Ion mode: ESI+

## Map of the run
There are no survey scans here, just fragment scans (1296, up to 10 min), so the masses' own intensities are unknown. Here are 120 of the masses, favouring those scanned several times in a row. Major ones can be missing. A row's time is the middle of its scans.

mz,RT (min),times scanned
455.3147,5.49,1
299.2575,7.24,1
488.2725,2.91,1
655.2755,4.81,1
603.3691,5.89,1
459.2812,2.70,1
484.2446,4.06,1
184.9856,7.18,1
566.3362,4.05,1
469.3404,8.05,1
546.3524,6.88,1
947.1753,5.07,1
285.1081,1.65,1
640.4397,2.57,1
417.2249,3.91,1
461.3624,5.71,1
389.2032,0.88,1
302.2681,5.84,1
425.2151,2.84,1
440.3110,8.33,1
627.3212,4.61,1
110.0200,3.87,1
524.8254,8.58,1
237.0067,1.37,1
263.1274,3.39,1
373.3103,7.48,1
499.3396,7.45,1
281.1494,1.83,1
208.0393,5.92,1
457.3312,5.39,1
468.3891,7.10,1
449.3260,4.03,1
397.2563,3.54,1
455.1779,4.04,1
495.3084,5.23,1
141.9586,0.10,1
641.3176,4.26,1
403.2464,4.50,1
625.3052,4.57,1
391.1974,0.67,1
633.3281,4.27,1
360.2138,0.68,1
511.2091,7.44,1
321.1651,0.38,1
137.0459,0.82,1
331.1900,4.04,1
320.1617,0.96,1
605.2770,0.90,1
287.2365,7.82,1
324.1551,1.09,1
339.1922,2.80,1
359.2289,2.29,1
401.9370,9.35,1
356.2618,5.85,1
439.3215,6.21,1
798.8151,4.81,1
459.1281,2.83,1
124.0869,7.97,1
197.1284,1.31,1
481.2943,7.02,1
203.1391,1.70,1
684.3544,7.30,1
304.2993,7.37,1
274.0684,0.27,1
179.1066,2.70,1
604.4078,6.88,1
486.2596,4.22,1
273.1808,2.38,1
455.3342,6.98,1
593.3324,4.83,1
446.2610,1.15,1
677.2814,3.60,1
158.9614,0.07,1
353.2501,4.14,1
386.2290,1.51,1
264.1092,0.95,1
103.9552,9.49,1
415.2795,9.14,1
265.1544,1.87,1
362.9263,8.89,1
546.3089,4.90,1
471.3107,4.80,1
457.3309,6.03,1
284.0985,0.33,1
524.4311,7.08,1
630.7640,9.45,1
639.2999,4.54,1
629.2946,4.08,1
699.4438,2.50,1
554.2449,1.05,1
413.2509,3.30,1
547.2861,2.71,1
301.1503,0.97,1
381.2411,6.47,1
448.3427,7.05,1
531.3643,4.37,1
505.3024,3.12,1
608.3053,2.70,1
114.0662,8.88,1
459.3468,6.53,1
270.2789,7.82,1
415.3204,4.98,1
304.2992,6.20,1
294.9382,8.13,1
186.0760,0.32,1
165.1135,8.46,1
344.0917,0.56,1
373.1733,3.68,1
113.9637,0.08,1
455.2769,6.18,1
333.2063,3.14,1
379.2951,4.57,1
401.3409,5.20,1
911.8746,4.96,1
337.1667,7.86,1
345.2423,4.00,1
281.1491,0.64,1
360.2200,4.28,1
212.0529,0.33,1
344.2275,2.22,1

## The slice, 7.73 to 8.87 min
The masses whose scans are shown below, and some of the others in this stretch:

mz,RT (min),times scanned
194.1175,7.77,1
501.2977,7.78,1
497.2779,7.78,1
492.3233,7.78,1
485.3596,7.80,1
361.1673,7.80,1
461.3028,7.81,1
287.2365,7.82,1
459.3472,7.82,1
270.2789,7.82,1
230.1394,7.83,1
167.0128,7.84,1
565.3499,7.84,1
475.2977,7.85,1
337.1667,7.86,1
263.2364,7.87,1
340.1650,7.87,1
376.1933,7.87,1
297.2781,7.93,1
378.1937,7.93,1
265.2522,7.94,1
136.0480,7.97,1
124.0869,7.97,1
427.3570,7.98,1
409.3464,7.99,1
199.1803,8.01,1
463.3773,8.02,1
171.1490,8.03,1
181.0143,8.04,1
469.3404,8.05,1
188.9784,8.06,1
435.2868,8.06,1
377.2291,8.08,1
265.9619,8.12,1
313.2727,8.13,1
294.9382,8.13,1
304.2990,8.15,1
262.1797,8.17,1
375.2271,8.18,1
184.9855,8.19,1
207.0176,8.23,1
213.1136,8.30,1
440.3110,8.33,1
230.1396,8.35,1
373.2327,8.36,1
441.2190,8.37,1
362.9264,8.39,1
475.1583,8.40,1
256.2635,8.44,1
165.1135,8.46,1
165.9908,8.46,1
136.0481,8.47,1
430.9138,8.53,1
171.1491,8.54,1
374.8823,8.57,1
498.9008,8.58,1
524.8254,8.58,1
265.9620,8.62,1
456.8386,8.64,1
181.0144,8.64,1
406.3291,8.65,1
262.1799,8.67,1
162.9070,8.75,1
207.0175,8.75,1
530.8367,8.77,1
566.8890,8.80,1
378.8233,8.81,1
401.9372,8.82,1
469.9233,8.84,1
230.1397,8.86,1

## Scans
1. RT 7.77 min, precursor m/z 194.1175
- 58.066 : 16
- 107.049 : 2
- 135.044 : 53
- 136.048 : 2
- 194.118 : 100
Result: [M]+ of C11H16NO2; best candidate, uncertain: (4-carboxyphenyl)methyl-trimethylazanium, C[N+](C)(C)Cc1ccc(C(=O)O)cc1.
Fragment ions:
  194.118 = precursor
  135.044 = C8H7O2+ loss of C3H9N
  107.049 = C7H7O+ loss of C4H9NO
  58.066 = C3H8N+
Candidates for C11H16NO2 [M]+, with the chance of each:
  (4-carboxyphenyl)methyl-trimethylazanium, C[N+](C)(C)Cc1ccc(C(=O)O)cc1: 58%
  (3-carboxyphenyl)methyl-trimethylazanium, C[N+](C)(C)Cc1cccc(C(=O)O)c1: 6%
  not listed: 36%

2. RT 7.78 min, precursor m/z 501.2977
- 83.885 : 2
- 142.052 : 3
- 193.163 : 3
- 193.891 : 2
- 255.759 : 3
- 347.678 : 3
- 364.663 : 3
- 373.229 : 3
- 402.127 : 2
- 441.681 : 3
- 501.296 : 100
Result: Tentative composition C31H42NaO4+. Another ion of the same compound would help confirm this.

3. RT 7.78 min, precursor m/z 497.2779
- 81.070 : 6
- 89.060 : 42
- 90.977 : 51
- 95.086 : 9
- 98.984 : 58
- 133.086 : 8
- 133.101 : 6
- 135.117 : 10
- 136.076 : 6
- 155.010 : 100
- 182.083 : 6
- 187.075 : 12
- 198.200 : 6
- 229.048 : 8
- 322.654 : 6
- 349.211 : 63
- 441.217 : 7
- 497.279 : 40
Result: Tentative composition C28H43NaO4P+. Another ion of the same compound would help confirm this.

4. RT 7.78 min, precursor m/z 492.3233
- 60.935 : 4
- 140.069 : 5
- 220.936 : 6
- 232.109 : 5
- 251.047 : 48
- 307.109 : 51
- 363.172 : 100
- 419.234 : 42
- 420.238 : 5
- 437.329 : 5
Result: [M+NH4]+ of C28H43O4P; best candidate, uncertain: bis(2,4-ditert-butylphenyl) hydrogen phosphate, CC(C)(C)c1ccc(OP(=O)(O)Oc2ccc(C(C)(C)C)cc2C(C)(C)C)c(C(C)(C)C)c1. Likely class: Organic phosphoric acids and derivatives.
Fragment ions:
  419.234 = C24H36O4P+ loss of C4H11N
  363.172 = C20H28O4P+
  307.109 = C16H20O4P+
  251.047 = C12H12O4P+
Candidates for C28H43O4P [M+NH4]+, with the chance of each:
  bis(2,4-ditert-butylphenyl) hydrogen phosphate, CC(C)(C)c1ccc(OP(=O)(O)Oc2ccc(C(C)(C)C)cc2C(C)(C)C)c(C(C)(C)C)c1: 63%
  bis(2,6-ditert-butylphenyl) hydrogen phosphate, CC(C)(C)c1cccc(C(C)(C)C)c1OP(=O)(O)Oc1c(C(C)(C)C)cccc1C(C)(C)C: 4%
  bis(3,5-ditert-butylphenyl) hydrogen phosphate, CC(C)(C)c1cc(OP(=O)(O)Oc2cc(C(C)(C)C)cc(C(C)(C)C)c2)cc(C(C)(C)C)c1: 3%
  not listed: 30%

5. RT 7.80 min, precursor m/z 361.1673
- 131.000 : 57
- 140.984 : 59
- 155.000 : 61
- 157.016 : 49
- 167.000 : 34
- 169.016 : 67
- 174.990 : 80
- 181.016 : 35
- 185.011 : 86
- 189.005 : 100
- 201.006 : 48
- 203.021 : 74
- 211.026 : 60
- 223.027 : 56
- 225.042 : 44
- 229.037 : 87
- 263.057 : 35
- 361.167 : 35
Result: Reads as metal adduct ion.

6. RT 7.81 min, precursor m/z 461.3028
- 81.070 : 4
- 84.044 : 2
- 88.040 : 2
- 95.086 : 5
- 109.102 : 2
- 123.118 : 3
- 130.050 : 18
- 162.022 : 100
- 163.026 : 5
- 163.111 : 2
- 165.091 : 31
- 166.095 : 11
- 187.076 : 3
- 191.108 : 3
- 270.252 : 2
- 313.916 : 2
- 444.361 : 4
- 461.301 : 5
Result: Tentative composition C24H46O6P+. Another ion of the same compound would help confirm this.
Fragment ions:
  461.301 = precursor
  165.091 = C10H13O2+
  95.086 = C7H11+

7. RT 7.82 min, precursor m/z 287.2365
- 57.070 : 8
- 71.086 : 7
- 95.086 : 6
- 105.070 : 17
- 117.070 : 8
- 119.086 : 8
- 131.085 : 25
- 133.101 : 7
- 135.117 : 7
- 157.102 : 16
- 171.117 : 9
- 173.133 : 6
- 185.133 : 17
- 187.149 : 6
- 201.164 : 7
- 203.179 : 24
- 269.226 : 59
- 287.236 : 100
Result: The ion is C20H31O+.
Fragment ions:
  287.236 = precursor
  269.226 = C20H29+ loss of H2O
  203.179 = C15H23+ loss of C5H8O
  201.164 = C15H21+ loss of C5H10O
  187.149 = C14H19+
  185.133 = C14H17+
  173.133 = C13H17+
  171.117 = C13H15+
  157.102 = C12H13+
  135.117 = C10H15+
  133.101 = C10H13+
  131.085 = C10H11+
  119.086 = C9H11+
  117.070 = C9H9+
  105.070 = C8H9+
  95.086 = C7H11+
  71.086 = C5H11+
  57.070 = C4H9+

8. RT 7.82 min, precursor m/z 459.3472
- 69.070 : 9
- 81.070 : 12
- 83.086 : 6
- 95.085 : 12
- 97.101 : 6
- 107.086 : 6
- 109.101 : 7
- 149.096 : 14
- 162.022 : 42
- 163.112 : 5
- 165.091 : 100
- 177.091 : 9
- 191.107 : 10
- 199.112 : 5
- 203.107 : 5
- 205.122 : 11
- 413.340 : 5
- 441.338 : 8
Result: C29H47O4+; most likely C29H46O4 as [M+H]+. No structure assigned. Likely class: Prenol lipids.
Fragment ions:
  441.338 = C29H45O3+ loss of H2O
  413.340 = C28H45O2+ loss of CH2O2
  205.122 = C13H17O2+
  203.107 = C13H15O2+
  199.112 = C14H15O+
  191.107 = C12H15O2+
  177.091 = C11H13O2+
  165.091 = C10H13O2+
  163.112 = C11H15O+
  149.096 = C10H13O+
  109.101 = C8H13+
  107.086 = C8H11+
  97.101 = C7H13+
  95.085 = C7H11+
  83.086 = C6H11+
  81.070 = C6H9+
  69.070 = C5H9+
Candidates for C29H46O4 [M+H]+, with the chance of each:
  CC(=CCCC(C)CCCC(C)CCCC1(C)CCc2c(C)c(O)c(C)c(C)c2O1)C(=O)O (in silico): 14%
  Cc1c(C)c2c(c(C=O)c1O)CCC(C)(C(=O)CCC(C)CCCC(C)CCCC(C)C)O2: 10%
  not listed: 76%

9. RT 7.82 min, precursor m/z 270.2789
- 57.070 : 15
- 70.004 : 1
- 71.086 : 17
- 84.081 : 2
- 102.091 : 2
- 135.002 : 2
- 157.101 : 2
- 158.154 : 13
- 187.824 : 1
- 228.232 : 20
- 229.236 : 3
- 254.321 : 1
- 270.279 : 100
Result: C17H36NO+; most likely C17H35NO as [M+H]+. No structure assigned.
Fragment ions:
  270.279 = precursor
  228.232 = C14H30NO+ loss of C3H6
  158.154 = C9H20NO+
  102.091 = C5H12NO+
  84.081 = C5H10N+
  71.086 = C5H11+
  57.070 = C4H9+

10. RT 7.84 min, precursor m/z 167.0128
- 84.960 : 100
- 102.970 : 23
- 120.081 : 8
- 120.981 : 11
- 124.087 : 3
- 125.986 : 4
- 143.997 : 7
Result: Reads as calcium adduct ion (CaC5H7N2O2+).

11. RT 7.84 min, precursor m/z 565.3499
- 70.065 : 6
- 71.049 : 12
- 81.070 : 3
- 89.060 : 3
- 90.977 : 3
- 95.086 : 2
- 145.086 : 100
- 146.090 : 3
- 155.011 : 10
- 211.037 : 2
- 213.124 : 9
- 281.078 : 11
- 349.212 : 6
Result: Tentative composition C28H54O9P+.
Fragment ions:
  281.078 = C10H18O7P+
  155.011 = C3H8O5P+
  145.086 = C7H13O3+
  71.049 = C4H7O+

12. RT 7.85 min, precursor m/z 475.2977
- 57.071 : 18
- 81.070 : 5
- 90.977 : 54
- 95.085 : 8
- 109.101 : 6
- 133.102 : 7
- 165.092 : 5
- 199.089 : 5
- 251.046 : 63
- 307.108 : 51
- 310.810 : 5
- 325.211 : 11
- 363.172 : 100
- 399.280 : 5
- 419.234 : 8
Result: Appears at about the same time as scan 4, and the two masses fit one molecule, C28H43O4P, as [M+NH4]+ there and [M+H]+ here. [M+H]+ of C28H43O4P; best candidate, uncertain: bis(2,4-ditert-butylphenyl) hydrogen phosphate, CC(C)(C)c1ccc(OP(=O)(O)Oc2ccc(C(C)(C)C)cc2C(C)(C)C)c(C(C)(C)C)c1. Likely class: Organic phosphoric acids and derivatives.
Fragment ions:
  419.234 = C24H36O4P+ loss of C4H8
  363.172 = C20H28O4P+
  307.108 = C16H20O4P+
  251.046 = C12H12O4P+
  133.102 = C10H13+
  109.101 = C8H13+
  95.085 = C7H11+
  81.070 = C6H9+
  57.071 = C4H9+
Candidates for C28H43O4P [M+H]+, with the chance of each:
  bis(2,4-ditert-butylphenyl) hydrogen phosphate, CC(C)(C)c1ccc(OP(=O)(O)Oc2ccc(C(C)(C)C)cc2C(C)(C)C)c(C(C)(C)C)c1: 55%
  not listed: 45%

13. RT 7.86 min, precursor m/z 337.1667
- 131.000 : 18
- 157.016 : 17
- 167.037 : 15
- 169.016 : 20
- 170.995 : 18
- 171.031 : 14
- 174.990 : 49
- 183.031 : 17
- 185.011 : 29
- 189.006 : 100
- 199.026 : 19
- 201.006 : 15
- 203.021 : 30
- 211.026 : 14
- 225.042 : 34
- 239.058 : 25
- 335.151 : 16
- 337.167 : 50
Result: Reads as metal adduct ion.

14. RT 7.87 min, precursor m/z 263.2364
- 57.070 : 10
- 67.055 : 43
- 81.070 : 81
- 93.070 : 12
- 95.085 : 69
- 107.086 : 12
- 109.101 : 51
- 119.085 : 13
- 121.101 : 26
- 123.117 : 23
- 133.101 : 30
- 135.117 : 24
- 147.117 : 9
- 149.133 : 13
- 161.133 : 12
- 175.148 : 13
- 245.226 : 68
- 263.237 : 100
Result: The ion is C18H31O+. Likely class: Fatty Acyls.
Fragment ions:
  263.237 = precursor
  245.226 = C18H29+ loss of H2O
  175.148 = C13H19+ loss of C5H12O
  161.133 = C12H17+
  149.133 = C11H17+
  147.117 = C11H15+
  135.117 = C10H15+
  133.101 = C10H13+
  123.117 = C9H15+
  121.101 = C9H13+
  119.085 = C9H11+
  109.101 = C8H13+
  107.086 = C8H11+
  95.085 = C7H11+
  93.070 = C7H9+
  81.070 = C6H9+
  67.055 = C5H7+
  57.070 = C4H9+

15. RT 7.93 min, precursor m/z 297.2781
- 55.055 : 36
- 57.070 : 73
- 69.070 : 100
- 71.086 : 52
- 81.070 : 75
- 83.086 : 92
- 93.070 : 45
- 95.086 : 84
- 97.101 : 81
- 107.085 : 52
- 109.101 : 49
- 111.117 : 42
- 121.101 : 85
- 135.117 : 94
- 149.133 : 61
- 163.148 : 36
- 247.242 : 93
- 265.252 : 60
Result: Tentatively the lipid FA 18:1 methyl ester (C19H36O2, [M+H]+).
Fragment ions:
  265.252 = C18H33O+ loss of CH4O
  247.242 = C18H31+
  163.148 = C12H19+
  149.133 = C11H17+
  135.117 = C10H15+
  121.101 = C9H13+
  111.117 = C8H15+
  109.101 = C8H13+
  107.085 = C8H11+
  97.101 = C7H13+
  95.086 = C7H11+
  93.070 = C7H9+
  83.086 = C6H11+
  81.070 = C6H9+
  71.086 = C5H11+
  69.070 = C5H9+
  57.070 = C4H9+
  55.055 = C4H7+

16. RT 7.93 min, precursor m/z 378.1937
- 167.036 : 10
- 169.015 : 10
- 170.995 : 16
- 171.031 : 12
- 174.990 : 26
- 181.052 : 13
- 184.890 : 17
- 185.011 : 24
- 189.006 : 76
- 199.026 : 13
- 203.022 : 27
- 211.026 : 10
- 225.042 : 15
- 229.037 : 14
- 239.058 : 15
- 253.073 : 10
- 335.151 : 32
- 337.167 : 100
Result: Reads as metal adduct ion.

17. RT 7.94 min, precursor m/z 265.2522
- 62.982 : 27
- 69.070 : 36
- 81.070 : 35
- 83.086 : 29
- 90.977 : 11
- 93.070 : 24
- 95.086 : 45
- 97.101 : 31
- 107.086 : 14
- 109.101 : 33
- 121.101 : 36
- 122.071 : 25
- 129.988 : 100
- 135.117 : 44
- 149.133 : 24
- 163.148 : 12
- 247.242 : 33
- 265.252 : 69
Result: Tentative composition C18H33O+.
Fragment ions:
  265.252 = precursor
  247.242 = C18H31+ loss of H2O
  163.148 = C12H19+
  149.133 = C11H17+
  135.117 = C10H15+
  121.101 = C9H13+
  109.101 = C8H13+
  107.086 = C8H11+
  97.101 = C7H13+
  95.086 = C7H11+
  93.070 = C7H9+
  83.086 = C6H11+
  81.070 = C6H9+
  69.070 = C5H9+

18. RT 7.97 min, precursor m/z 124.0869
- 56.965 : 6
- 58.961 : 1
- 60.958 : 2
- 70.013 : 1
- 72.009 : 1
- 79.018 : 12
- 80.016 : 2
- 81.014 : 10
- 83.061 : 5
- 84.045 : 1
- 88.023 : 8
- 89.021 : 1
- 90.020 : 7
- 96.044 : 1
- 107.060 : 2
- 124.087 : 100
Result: The ion is C6H10N3+.

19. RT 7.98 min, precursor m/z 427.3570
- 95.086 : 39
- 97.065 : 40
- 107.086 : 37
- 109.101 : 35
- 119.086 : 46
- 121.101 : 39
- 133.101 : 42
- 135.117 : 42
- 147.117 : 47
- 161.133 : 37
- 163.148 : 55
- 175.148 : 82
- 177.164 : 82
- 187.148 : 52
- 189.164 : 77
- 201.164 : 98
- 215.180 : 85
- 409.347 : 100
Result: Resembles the [M+H]+ spectrum of Soyaspongenol C (CC1(C)C=CC2(C)CCC3(C)C(=CCC4C5(C)CCC(O)C(C)(CO)C5CCC43C)C2C1, m/z 441.3727); the precursor differs by -CH2. 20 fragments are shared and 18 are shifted. Likely C29H46O2, observed as [M+H]+. Probably one CH2 fewer (demethylated form or lower homolog); the site is not known. The link is tentative.
Fragment ions:
  409.347 = C29H45O+ loss of H2O
  215.180 = C16H23+
  201.164 = C15H21+
  189.164 = C14H21+
  187.148 = C14H19+
  177.164 = C13H21+
  175.148 = C13H19+
  163.148 = C12H19+
  161.133 = C12H17+
  147.117 = C11H15+
  135.117 = C10H15+
  133.101 = C10H13+
  121.101 = C9H13+
  119.086 = C9H11+
  109.101 = C8H13+
  107.086 = C8H11+
  97.065 = C6H9O+
  95.086 = C7H11+

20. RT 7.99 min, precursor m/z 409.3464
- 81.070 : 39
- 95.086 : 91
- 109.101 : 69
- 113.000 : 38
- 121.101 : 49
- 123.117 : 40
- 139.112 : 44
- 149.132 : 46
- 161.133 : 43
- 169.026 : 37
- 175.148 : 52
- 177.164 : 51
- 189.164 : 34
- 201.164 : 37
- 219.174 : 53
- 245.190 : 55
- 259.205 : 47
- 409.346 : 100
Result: Comes out with scan 19, and the two masses fit one molecule, C29H46O2, as [M+H]+ there and [M+H-H2O]+ here. That would make the ion C29H45O+.
Fragment ions:
  409.346 = precursor
  259.205 = C18H27O+
  245.190 = C17H25O+
  219.174 = C15H23O+
  201.164 = C15H21+
  189.164 = C14H21+
  177.164 = C13H21+
  175.148 = C13H19+
  161.133 = C12H17+
  149.132 = C11H17+
  139.112 = C9H15O+
  123.117 = C9H15+
  121.101 = C9H13+
  109.101 = C8H13+
  95.086 = C7H11+
  81.070 = C6H9+

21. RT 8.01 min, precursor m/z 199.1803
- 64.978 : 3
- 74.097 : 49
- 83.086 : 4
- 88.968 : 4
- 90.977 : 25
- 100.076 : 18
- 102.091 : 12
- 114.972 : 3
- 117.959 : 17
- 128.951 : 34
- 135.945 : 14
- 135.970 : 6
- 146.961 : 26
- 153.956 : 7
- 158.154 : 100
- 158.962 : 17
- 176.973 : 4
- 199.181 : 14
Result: Tentative composition C11H23N2O+.
Fragment ions:
  199.181 = precursor
  158.154 = C9H20NO+ loss of C2H3N
  102.091 = C5H12NO+ loss of C6H11N
  100.076 = C5H10NO+ loss of C6H13N
  74.097 = C4H12N+

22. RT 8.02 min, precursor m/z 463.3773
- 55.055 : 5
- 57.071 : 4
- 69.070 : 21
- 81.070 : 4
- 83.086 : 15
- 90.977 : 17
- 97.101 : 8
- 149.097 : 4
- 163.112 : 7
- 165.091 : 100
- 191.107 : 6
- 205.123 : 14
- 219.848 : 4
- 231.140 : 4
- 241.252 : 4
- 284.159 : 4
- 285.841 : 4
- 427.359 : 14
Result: Tentatively Cc1c(C)c2c(c(C)c1O)CCC(C)(CCCC(C)CCCC(C)(O)CCCC(C)(C)O)O2 or a related isomer (C29H50O4, [M+H]+).
Fragment ions:
  427.359 = C29H47O2+ loss of 2 H2O
  205.123 = C13H17O2+
  191.107 = C12H15O2+
  165.091 = C10H13O2+
  163.112 = C11H15O+
  149.097 = C10H13O+
  97.101 = C7H13+
  83.086 = C6H11+
  81.070 = C6H9+
  69.070 = C5H9+
  55.055 = C4H7+
Candidates for C29H50O4 [M+H]+, with the chance of each:
  Cc1c(C)c2c(c(C)c1O)CCC(C)(CCCC(C)CCCC(C)(O)CCCC(C)(C)O)O2: 39%
  Cc1c(C)c2c(c(C)c1O)CCC(C)(CCCC(C)CC(O)CC(C)CCCC(C)(C)O)O2: 6%
  not listed: 55%

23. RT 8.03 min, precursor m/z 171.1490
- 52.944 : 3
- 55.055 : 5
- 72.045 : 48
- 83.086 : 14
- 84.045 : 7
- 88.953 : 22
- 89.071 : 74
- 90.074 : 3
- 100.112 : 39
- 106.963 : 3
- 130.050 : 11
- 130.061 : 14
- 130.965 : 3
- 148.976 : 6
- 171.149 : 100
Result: C9H19N2O+; most likely C9H18N2O as [M+H]+. No structure assigned.
Fragment ions:
  171.149 = precursor
  100.112 = C6H14N+ loss of C3H5NO
  89.071 = C3H9N2O+ loss of C6H10
  84.045 = C4H6NO+ loss of C5H13N
  83.086 = C6H11+ loss of C3H8N2O
  72.045 = C3H6NO+ loss of C6H13N
  55.055 = C4H7+

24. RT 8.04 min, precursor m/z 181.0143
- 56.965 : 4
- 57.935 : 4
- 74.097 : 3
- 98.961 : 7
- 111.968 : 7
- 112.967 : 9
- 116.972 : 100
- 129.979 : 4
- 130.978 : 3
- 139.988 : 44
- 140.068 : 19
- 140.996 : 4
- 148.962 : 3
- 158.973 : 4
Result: Reads as inorganic or metal-containing ion.

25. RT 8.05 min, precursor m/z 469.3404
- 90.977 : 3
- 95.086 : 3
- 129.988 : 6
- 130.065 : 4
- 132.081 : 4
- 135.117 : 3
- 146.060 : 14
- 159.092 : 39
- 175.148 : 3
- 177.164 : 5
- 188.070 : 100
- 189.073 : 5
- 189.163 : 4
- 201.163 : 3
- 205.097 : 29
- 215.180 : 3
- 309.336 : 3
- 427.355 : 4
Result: C29H45N2O3+; most likely C29H44N2O3 as [M+H]+. No structure assigned.
Fragment ions:
  205.097 = C11H13N2O2+
  189.163 = C14H21+
  188.070 = C11H10NO2+
  177.164 = C13H21+
  159.092 = C10H11N2+
  146.060 = C9H8NO+

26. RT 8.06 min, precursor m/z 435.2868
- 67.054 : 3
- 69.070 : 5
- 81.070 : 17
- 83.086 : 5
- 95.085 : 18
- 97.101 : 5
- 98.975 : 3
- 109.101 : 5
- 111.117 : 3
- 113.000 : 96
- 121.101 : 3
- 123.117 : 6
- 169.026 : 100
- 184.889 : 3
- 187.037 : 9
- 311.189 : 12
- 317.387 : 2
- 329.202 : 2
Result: C22H44O6P+; most likely C22H43O6P as [M+H]+. No structure assigned.
Fragment ions:
  187.037 = C4H12O6P+
  169.026 = C4H10O5P+
  123.117 = C9H15+
  113.000 = CH6O4P+
  109.101 = C8H13+
  97.101 = C7H13+
  95.085 = C7H11+
  83.086 = C6H11+
  81.070 = C6H9+
  69.070 = C5H9+
Candidates for C22H43O6P [M+H]+, with the chance of each:
  CCCCCCCCC=CCCCCCCC=COCC(O)COP(=O)(O)OC (in silico): 15%
  not listed: 85%

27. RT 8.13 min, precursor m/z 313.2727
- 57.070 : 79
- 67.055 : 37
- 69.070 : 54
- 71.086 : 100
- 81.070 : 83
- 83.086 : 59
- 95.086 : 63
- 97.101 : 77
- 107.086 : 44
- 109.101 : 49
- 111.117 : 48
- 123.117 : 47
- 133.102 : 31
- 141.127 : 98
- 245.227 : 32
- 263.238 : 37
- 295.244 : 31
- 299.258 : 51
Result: The ion is C19H37O3+. Likely class: Fatty Acyls.
Fragment ions:
  299.258 = C18H35O3+ loss of CH2
  263.238 = C18H31O+
  245.227 = C18H29+
  141.127 = C9H17O+
  133.102 = C10H13+
  123.117 = C9H15+
  111.117 = C8H15+
  109.101 = C8H13+
  107.086 = C8H11+
  97.101 = C7H13+
  95.086 = C7H11+
  83.086 = C6H11+
  81.070 = C6H9+
  71.086 = C5H11+
  69.070 = C5H9+
  67.055 = C5H7+
  57.070 = C4H9+

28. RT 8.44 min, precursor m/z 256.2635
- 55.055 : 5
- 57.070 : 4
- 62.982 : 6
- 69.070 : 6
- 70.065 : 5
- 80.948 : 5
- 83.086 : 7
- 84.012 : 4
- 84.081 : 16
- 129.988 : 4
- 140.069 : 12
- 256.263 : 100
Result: The ion is C16H34NO+.
Fragment ions:
  256.263 = precursor
  84.081 = C5H10N+
  83.086 = C6H11+
  70.065 = C4H8N+
  69.070 = C5H9+
  57.070 = C4H9+
  55.055 = C4H7+

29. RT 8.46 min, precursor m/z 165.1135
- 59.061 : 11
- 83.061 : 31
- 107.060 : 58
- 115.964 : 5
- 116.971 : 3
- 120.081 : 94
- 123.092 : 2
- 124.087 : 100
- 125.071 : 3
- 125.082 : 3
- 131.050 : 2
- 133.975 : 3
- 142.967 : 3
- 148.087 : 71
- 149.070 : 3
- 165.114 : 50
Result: The ion is C8H13N4+.
Fragment ions:
  165.114 = precursor
  148.087 = C8H10N3+ loss of NH3
  124.087 = C6H10N3+ loss of C2H3N
  107.060 = C6H7N2+ loss of C2H6N2
  83.061 = C4H7N2+ loss of C4H6N2
  59.061 = C2H7N2+

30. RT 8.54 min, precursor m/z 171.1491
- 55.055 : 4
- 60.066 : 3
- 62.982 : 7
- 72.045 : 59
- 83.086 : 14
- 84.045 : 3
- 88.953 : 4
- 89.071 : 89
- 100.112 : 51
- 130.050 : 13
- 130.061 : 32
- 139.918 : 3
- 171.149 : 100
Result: C9H19N2O+; most likely C9H18N2O as [M+H]+. No structure assigned.
Fragment ions:
  171.149 = precursor
  100.112 = C6H14N+ loss of C3H5NO
  89.071 = C3H9N2O+ loss of C6H10
  83.086 = C6H11+ loss of C3H8N2O
  72.045 = C3H6NO+ loss of C6H13N

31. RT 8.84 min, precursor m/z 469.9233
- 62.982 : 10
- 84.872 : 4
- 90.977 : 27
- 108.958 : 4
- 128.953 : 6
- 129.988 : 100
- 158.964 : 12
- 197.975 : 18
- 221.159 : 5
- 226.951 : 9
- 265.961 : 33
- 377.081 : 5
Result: Reads as inorganic or metal-containing ion.

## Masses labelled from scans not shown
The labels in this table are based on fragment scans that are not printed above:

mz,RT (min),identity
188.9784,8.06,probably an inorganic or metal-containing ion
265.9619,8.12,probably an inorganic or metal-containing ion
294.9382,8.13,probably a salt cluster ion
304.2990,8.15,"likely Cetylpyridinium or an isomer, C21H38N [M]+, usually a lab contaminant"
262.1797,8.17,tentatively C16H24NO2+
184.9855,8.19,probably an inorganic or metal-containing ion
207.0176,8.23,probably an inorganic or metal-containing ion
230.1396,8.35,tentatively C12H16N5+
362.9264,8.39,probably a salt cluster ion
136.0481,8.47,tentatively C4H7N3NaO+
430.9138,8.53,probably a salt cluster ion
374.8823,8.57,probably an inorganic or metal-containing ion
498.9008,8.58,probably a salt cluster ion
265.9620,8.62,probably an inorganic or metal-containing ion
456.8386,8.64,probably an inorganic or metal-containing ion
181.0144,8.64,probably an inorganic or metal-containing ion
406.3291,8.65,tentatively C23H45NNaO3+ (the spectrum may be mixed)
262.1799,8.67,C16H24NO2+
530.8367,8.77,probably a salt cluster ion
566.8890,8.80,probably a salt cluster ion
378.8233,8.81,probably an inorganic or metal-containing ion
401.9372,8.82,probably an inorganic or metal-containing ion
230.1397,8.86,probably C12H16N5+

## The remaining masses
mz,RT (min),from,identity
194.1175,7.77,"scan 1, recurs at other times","tentatively (4-carboxyphenyl)methyl-trimethylazanium, C11H16NO2 [M]+, usually a lab contaminant (perhaps background, or a peak's tail)"
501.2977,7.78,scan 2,tentatively C31H42NaO4+
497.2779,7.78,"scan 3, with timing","probably [M+Na]+ of the molecule that gives 475.2977 (C28H43O4P), usually a lab contaminant"
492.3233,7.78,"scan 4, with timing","probably [M+NH4]+ of the molecule that gives 475.2977 (C28H43O4P), usually a lab contaminant"
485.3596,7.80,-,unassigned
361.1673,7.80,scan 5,probably a metal adduct ion
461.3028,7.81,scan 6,tentatively C24H46O6P+
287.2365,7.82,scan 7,C20H31O+
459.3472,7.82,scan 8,probably C29H46O4 [M+H]+
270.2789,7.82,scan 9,probably C17H35NO [M+H]+
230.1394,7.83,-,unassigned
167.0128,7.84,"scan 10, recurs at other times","probably a calcium adduct ion (perhaps background, or a peak's tail)"
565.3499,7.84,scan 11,tentatively C28H54O9P+
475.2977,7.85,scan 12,"tentatively bis(2,4-ditert-butylphenyl) hydrogen phosphate, C28H43O4P [M+H]+, usually a lab contaminant"
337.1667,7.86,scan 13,probably a metal adduct ion
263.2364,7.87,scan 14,C18H31O+
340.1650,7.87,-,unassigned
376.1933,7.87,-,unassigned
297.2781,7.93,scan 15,"tentatively FA 18:1 methyl ester, C19H36O2 [M+H]+"
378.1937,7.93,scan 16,probably a metal adduct ion
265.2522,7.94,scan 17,tentatively C18H33O+
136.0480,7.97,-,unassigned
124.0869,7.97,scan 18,probably C6H10N3+
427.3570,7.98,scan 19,probably C29H46O2 [M+H]+
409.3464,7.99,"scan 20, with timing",probably [M+H-H2O]+ of the molecule that gives 427.3570 (C29H46O2)
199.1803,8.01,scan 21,tentatively C11H23N2O+
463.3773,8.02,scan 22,"tentatively Cc1c(C)c2c(c(C)c1O)CCC(C)(CCCC(C)CCCC(C)(O)CCCC(C)(C)O)O2 or an isomer, C29H50O4 [M+H]+"
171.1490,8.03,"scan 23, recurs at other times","probably C9H18N2O [M+H]+ (perhaps background, or a peak's tail)"
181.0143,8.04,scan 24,probably an inorganic or metal-containing ion
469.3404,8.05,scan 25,probably C29H44N2O3 [M+H]+
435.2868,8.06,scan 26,probably C22H43O6P [M+H]+
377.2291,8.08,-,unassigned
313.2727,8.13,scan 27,C19H37O3+
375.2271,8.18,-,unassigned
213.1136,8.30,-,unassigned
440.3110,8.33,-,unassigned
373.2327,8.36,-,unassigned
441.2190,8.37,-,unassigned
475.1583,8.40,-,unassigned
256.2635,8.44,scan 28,C16H34NO+
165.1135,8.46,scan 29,C8H13N4+
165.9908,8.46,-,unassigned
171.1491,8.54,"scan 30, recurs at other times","probably C9H18N2O [M+H]+ (perhaps background, or a peak's tail)"
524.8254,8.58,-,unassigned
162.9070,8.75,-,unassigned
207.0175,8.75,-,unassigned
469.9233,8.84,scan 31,probably an inorganic or metal-containing ion

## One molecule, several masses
- At 7.85 min, 3 masses probably come from one molecule, tentatively bis(2,4-ditert-butylphenyl) hydrogen phosphate (C28H43O4P), usually a lab contaminant: 475.2977 [M+H]+, 497.2779 [M+Na]+ and 492.3233 [M+NH4]+.
- At 7.98 min, 2 masses probably come from one molecule, C29H46O2: 427.3570 [M+H]+ and 409.3464 [M+H-H2O]+.